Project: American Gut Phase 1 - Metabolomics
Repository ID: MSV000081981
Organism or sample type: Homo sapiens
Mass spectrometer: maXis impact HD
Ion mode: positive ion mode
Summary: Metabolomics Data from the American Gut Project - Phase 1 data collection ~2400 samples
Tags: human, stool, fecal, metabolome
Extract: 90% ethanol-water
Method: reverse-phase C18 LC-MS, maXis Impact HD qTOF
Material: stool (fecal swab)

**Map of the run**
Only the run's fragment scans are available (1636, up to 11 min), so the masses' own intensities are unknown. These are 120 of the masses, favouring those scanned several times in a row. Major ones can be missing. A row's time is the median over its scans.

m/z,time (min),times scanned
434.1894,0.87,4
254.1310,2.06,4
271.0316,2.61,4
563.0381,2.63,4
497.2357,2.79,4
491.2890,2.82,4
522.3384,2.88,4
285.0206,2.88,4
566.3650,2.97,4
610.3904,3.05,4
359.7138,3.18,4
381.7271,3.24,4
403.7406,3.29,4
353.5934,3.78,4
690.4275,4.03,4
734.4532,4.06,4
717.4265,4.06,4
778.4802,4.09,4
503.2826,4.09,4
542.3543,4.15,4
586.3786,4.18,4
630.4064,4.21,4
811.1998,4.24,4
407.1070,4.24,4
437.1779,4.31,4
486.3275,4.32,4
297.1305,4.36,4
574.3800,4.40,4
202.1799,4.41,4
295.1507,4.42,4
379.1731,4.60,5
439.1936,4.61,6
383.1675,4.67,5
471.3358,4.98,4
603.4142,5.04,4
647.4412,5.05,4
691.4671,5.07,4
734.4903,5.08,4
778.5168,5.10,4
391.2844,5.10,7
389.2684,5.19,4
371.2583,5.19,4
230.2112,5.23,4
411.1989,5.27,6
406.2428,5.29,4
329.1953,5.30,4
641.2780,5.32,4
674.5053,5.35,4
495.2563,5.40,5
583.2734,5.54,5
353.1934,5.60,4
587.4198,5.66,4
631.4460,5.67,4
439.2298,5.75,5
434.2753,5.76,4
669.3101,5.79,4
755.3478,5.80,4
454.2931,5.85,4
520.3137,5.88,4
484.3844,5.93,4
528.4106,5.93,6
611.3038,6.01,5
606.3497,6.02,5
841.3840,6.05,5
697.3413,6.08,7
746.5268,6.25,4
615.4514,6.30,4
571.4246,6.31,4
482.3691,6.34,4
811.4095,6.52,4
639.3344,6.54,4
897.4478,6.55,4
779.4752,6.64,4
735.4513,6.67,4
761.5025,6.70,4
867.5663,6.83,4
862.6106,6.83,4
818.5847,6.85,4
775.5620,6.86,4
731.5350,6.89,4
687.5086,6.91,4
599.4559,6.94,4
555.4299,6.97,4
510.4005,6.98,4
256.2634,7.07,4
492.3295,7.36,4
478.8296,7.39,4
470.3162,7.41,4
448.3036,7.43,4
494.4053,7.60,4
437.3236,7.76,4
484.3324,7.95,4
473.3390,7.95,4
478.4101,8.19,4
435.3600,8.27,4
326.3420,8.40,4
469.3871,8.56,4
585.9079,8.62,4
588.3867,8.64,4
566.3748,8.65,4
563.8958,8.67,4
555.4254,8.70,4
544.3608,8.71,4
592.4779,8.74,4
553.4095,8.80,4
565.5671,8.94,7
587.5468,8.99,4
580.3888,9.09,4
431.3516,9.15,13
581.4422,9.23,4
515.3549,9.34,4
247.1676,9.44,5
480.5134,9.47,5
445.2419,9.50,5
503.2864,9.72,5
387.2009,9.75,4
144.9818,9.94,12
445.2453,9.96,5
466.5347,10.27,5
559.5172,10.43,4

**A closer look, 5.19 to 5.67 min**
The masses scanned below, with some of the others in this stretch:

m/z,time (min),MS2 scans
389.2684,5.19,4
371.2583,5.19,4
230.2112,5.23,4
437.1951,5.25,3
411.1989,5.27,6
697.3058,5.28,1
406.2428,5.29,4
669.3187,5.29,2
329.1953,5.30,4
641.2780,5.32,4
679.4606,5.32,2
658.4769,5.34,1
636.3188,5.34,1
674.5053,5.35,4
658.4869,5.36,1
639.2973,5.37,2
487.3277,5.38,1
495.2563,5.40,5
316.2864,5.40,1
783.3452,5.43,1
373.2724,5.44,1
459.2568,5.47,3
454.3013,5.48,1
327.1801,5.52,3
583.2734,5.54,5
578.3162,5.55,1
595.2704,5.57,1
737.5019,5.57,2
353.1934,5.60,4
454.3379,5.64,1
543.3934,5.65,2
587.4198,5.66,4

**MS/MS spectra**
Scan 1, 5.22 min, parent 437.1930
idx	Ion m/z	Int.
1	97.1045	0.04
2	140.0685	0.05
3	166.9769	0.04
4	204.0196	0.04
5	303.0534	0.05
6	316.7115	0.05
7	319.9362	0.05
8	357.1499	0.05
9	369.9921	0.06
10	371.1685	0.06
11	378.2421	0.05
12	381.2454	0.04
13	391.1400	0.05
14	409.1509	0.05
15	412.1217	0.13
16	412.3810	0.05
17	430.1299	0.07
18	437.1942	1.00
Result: Ion formula probably C24H30NaO6+. A better scan would help confirm this.

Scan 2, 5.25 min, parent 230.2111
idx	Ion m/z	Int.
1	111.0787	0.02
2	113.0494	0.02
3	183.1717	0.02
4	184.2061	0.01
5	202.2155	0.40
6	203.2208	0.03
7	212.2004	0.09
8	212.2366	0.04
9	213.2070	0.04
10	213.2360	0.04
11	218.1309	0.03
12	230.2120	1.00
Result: Likely formula C13H27NO2 ([M+H]+, ion C13H28NO2+). (p = 0.95).
Assigned peaks: 202.2155 C12H28NO+ (loss of CO) | 212.2004 C13H26NO+ (loss of H2O) | 230.2120 C13H28NO2+ precursor

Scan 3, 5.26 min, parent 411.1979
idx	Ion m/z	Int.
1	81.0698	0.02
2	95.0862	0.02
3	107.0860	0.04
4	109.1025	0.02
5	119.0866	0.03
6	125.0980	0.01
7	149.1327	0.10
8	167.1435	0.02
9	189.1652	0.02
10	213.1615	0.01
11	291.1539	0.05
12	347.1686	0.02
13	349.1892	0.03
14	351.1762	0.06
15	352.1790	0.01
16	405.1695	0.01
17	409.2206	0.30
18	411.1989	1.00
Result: Composition C19H32NaO8+; not identified further. A better scan would help confirm this.

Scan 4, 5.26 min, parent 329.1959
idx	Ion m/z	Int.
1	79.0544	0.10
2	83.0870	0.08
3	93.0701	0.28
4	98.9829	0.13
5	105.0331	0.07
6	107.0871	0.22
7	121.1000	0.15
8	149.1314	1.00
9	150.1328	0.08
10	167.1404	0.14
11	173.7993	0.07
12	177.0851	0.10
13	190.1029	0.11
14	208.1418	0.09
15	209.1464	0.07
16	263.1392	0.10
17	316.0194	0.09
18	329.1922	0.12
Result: Ion formula probably C17H29O6+. (p = 0.59).
Assigned peaks: 79.0544 C6H7+ | 93.0701 C7H9+ | 105.0331 C7H5O+ | 121.1000 C9H13+ | 149.1314 C11H17+ (loss of C6H12O6) | 329.1922 C17H29O6+ precursor

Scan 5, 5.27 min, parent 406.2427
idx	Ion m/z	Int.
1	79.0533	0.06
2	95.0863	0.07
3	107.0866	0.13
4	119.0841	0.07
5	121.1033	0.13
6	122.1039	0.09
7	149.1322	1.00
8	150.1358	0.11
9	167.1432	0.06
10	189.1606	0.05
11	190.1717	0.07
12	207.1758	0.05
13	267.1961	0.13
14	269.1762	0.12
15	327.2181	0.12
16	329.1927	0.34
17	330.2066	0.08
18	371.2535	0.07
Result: Ion formula probably C19H36NO8+. A better scan would help confirm this. (p = 0.83).
Assigned peaks: 79.0533 C6H7+ | 95.0863 C7H11+ | 149.1322 C11H17+ | 167.1432 C11H19O+ | 267.1961 C16H27O3+ (loss of C3H9NO5) | 269.1762 C18H23NO+•

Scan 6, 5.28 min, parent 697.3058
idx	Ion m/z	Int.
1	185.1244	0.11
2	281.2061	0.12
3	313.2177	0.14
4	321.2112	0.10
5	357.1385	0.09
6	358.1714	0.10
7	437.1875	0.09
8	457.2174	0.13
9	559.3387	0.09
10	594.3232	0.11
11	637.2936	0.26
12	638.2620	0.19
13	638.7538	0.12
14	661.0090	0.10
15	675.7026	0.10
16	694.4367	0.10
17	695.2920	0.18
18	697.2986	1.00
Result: Ion formula probably C32H50NaO15+. A better scan would help confirm this.

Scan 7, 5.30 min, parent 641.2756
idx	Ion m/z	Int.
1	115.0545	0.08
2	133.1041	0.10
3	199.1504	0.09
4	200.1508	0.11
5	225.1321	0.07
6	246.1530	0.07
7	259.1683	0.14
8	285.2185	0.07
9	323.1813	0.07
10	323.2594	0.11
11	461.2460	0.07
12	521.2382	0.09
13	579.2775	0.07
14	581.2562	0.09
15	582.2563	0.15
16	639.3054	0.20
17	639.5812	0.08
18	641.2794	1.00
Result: Ion formula probably C29H46NaO14+. A better scan would help confirm this.

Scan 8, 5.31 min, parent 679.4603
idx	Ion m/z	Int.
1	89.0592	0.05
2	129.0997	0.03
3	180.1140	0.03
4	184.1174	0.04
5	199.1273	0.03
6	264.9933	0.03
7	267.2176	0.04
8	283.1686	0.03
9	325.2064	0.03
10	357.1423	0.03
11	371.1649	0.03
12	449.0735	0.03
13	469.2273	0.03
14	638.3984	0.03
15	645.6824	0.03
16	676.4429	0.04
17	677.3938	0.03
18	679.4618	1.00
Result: Ion formula probably C33H68NaO12+. Another ion of the same compound would help confirm this.

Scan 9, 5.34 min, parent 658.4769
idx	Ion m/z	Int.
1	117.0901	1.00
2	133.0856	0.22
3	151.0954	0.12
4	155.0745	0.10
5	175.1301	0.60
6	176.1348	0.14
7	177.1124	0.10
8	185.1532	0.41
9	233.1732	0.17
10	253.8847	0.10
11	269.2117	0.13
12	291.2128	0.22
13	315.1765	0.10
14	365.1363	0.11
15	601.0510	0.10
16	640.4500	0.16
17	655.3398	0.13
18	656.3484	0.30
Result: Ion formula probably C32H68NO12+. The call may need more than this one scan.

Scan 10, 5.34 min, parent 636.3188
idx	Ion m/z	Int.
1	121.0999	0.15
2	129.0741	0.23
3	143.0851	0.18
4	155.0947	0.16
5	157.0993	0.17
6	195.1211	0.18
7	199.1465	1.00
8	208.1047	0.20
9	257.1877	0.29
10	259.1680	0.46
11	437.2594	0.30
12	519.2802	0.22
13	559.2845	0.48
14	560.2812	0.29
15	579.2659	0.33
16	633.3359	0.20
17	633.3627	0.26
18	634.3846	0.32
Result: Low-mass fragments fit 143.0851 C11H11+.

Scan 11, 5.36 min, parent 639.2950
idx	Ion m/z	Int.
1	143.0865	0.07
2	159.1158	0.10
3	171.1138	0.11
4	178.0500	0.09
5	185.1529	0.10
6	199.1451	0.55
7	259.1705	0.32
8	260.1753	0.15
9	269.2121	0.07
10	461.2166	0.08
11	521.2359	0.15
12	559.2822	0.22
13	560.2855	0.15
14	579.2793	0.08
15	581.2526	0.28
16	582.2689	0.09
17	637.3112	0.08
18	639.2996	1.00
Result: Ion formula probably C30H48NaO13+. A better scan would help confirm this. (p = 0.78).
Assigned peaks: 159.1158 C12H15+ | 185.1529 C11H21O2+ | 269.2121 C16H29O3+ | 461.2166 C23H34NaO8+ (loss of C7H14O5) | 581.2526 C27H42NaO12+ (loss of C3H6O) | 639.2996 C30H48NaO13+ precursor

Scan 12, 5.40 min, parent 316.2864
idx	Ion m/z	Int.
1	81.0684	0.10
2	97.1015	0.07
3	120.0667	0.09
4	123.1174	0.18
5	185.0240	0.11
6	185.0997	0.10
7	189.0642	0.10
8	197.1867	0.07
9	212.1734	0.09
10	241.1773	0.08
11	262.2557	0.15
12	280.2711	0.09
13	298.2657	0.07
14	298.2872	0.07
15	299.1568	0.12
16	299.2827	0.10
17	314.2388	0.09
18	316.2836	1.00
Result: Ion formula probably C18H38NO3+. A better scan would help confirm this.

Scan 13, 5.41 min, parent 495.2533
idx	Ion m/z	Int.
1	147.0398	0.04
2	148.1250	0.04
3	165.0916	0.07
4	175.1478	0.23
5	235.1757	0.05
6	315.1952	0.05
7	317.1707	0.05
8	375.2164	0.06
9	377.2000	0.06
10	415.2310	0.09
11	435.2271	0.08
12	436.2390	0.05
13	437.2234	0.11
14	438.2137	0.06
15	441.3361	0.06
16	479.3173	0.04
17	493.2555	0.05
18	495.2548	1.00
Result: Ion formula probably C24H40NaO9+. A better scan would help confirm this.

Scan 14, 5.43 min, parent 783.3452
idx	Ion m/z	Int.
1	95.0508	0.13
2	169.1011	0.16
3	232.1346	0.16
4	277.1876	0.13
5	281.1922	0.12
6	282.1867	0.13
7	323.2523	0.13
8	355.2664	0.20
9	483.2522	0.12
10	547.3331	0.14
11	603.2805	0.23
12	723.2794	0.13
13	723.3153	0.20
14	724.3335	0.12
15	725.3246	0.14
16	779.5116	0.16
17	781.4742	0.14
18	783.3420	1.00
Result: Ion formula probably C36H56NaO17+. A better scan would help confirm this.

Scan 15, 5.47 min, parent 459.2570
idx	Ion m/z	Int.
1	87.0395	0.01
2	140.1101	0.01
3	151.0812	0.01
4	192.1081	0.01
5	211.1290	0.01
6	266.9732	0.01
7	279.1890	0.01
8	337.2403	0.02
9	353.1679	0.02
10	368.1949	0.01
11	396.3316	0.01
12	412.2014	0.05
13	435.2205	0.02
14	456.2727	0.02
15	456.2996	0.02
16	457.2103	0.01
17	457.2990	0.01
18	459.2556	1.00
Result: Ion formula probably C21H40NaO9+. Another ion of the same compound would help confirm this.

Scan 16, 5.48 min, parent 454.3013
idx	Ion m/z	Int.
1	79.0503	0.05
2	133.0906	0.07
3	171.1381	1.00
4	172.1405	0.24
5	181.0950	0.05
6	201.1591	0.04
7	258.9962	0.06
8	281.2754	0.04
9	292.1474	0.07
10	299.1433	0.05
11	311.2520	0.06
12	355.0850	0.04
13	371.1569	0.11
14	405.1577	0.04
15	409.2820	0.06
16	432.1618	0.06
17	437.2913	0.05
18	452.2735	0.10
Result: Likely formula C21H40O9 ([M+NH4]+, ion C21H44NO9+). A better scan would help confirm this. (p = 0.91).
Assigned peaks: 171.1381 C10H19O2+
Ranked candidates for C21H40O9 [M+NH4]+: CCCCCCCC(=O)OCCOCCOCCOCCOCCOCC(=O)OC: 0.23 | CCCCCCCC(=O)OCCOCCOCCOCCOCCOCCC(=O)O: 0.22 | not listed: 0.55

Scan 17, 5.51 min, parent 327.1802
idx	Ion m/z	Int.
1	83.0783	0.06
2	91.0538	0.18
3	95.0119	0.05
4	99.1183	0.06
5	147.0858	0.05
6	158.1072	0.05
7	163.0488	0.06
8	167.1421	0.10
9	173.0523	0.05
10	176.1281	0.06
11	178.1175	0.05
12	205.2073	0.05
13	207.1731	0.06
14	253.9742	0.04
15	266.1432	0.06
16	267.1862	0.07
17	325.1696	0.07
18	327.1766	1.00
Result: Low-mass fragments fit 95.0119 C5H3O2+, 91.0538 C7H7+.

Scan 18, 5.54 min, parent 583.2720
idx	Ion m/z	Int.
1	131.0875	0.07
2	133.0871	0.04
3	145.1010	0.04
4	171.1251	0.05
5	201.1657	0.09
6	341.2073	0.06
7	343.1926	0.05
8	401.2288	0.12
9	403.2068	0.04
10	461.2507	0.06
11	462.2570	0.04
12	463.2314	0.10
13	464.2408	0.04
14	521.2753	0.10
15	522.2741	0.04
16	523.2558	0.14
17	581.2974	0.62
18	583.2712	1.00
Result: Ion formula probably C27H44NaO12+. A better scan would help confirm this.

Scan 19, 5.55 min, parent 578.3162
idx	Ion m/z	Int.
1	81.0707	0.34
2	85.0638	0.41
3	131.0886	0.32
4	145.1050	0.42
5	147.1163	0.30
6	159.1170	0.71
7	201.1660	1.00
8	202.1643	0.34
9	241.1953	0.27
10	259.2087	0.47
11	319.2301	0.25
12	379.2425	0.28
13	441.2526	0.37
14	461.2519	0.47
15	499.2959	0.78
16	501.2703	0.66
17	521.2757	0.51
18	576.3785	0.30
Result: Ion formula probably C27H48NO12+. A better scan would help confirm this.

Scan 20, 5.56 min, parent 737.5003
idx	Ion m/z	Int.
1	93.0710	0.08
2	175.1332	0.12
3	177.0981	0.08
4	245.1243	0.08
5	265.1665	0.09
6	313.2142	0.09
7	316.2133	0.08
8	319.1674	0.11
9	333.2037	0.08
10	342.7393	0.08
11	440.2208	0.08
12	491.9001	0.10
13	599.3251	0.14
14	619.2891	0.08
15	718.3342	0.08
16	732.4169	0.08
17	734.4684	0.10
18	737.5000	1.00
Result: Composition C36H74NaO13+; not identified further. Another ion of the same compound would help confirm this.

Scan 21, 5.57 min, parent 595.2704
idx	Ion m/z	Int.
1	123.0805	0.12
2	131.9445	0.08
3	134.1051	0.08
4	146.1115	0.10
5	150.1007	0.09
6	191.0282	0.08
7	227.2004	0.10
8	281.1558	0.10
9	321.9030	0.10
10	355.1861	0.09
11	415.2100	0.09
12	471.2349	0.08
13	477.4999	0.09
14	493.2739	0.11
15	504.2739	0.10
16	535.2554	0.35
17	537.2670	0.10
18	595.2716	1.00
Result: Ion formula probably C28H44NaO12+. A better scan would help confirm this. (p = 0.71).
Assigned peaks: 123.0805 C8H11O+ | 227.2004 C14H27O2+ | 355.1861 C20H28NaO4+ | 415.2100 C22H32NaO6+ (loss of C6H12O6) | 493.2739 C25H42NaO8+ (loss of C3H2O4) | 504.2739 C28H40O8+• | 535.2554 C28H39O10+ | 595.2716 C28H44NaO12+ precursor

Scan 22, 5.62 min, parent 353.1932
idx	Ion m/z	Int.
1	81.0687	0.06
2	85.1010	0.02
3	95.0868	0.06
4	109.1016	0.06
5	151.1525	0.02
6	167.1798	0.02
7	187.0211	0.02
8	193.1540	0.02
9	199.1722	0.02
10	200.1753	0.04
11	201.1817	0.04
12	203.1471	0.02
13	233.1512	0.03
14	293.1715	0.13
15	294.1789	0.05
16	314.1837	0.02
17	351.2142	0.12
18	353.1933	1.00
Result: Ion formula probably C17H30NaO6+.

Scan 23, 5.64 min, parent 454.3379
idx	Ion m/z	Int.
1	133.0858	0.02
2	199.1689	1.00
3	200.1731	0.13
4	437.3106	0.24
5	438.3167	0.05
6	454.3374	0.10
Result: [M+NH4]+ of C22H44O8, probably CCCCCCCCCC(=O)OCCOCCOCCOCCOCCOCCO. (p = 0.77).
Assigned peaks: 199.1689 C12H23O2+ (*CCOC(=O)CCCCCCCCC) | 437.3106 C22H45O8+ (loss of NH3) | 454.3374 C22H48NO8+ precursor
Ranked candidates for C22H44O8 [M+NH4]+: CCCCCCCCCC(=O)OCCOCCOCCOCCOCCOCCO: 0.77 | not listed: 0.23

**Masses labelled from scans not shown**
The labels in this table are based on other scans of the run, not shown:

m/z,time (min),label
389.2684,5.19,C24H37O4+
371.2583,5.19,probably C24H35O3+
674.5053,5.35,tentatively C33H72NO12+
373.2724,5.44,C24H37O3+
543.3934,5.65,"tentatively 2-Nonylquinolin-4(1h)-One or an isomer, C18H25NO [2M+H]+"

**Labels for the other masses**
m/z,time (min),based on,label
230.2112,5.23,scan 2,probably C13H27NO2 [M+H]+
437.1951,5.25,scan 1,tentatively C24H30NaO6+
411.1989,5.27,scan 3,probably C19H32NaO8+
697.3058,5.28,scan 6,tentatively C32H50NaO15+
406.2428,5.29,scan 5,tentatively C19H36NO8+
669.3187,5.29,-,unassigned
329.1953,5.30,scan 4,tentatively C17H29O6+
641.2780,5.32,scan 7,tentatively C29H46NaO14+
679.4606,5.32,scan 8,tentatively C33H68NaO12+
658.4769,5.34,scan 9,tentatively C32H68NO12+
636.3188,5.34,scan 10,unassigned
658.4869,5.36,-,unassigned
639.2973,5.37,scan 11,tentatively C30H48NaO13+
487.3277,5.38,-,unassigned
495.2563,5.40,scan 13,tentatively C24H40NaO9+
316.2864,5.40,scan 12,tentatively C18H38NO3+
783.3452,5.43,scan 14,tentatively C36H56NaO17+
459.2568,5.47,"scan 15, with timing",probably [M+Na]+ of the molecule that gives 454.3013 (C21H40O9)
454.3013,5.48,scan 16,probably C21H40O9 [M+NH4]+
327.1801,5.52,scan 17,unassigned
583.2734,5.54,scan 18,tentatively C27H44NaO12+
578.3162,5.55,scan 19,tentatively C27H48NO12+
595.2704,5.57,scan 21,tentatively C28H44NaO12+
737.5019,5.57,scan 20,probably C36H74NaO13+
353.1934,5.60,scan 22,tentatively C17H30NaO6+
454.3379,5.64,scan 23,"likely CCCCCCCCCC(=O)OCCOCCOCCOCCOCCOCCO, C22H44O8 [M+NH4]+, usually a lab contaminant"
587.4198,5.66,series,"probably a PEG-type polymer or detergent, in a series 44.026 Da apart in neutral mass"

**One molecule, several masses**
- At 5.48 min, 2 masses probably come from one molecule, C21H40O9: 454.3013 [M+NH4]+ and 459.2568 [M+Na]+.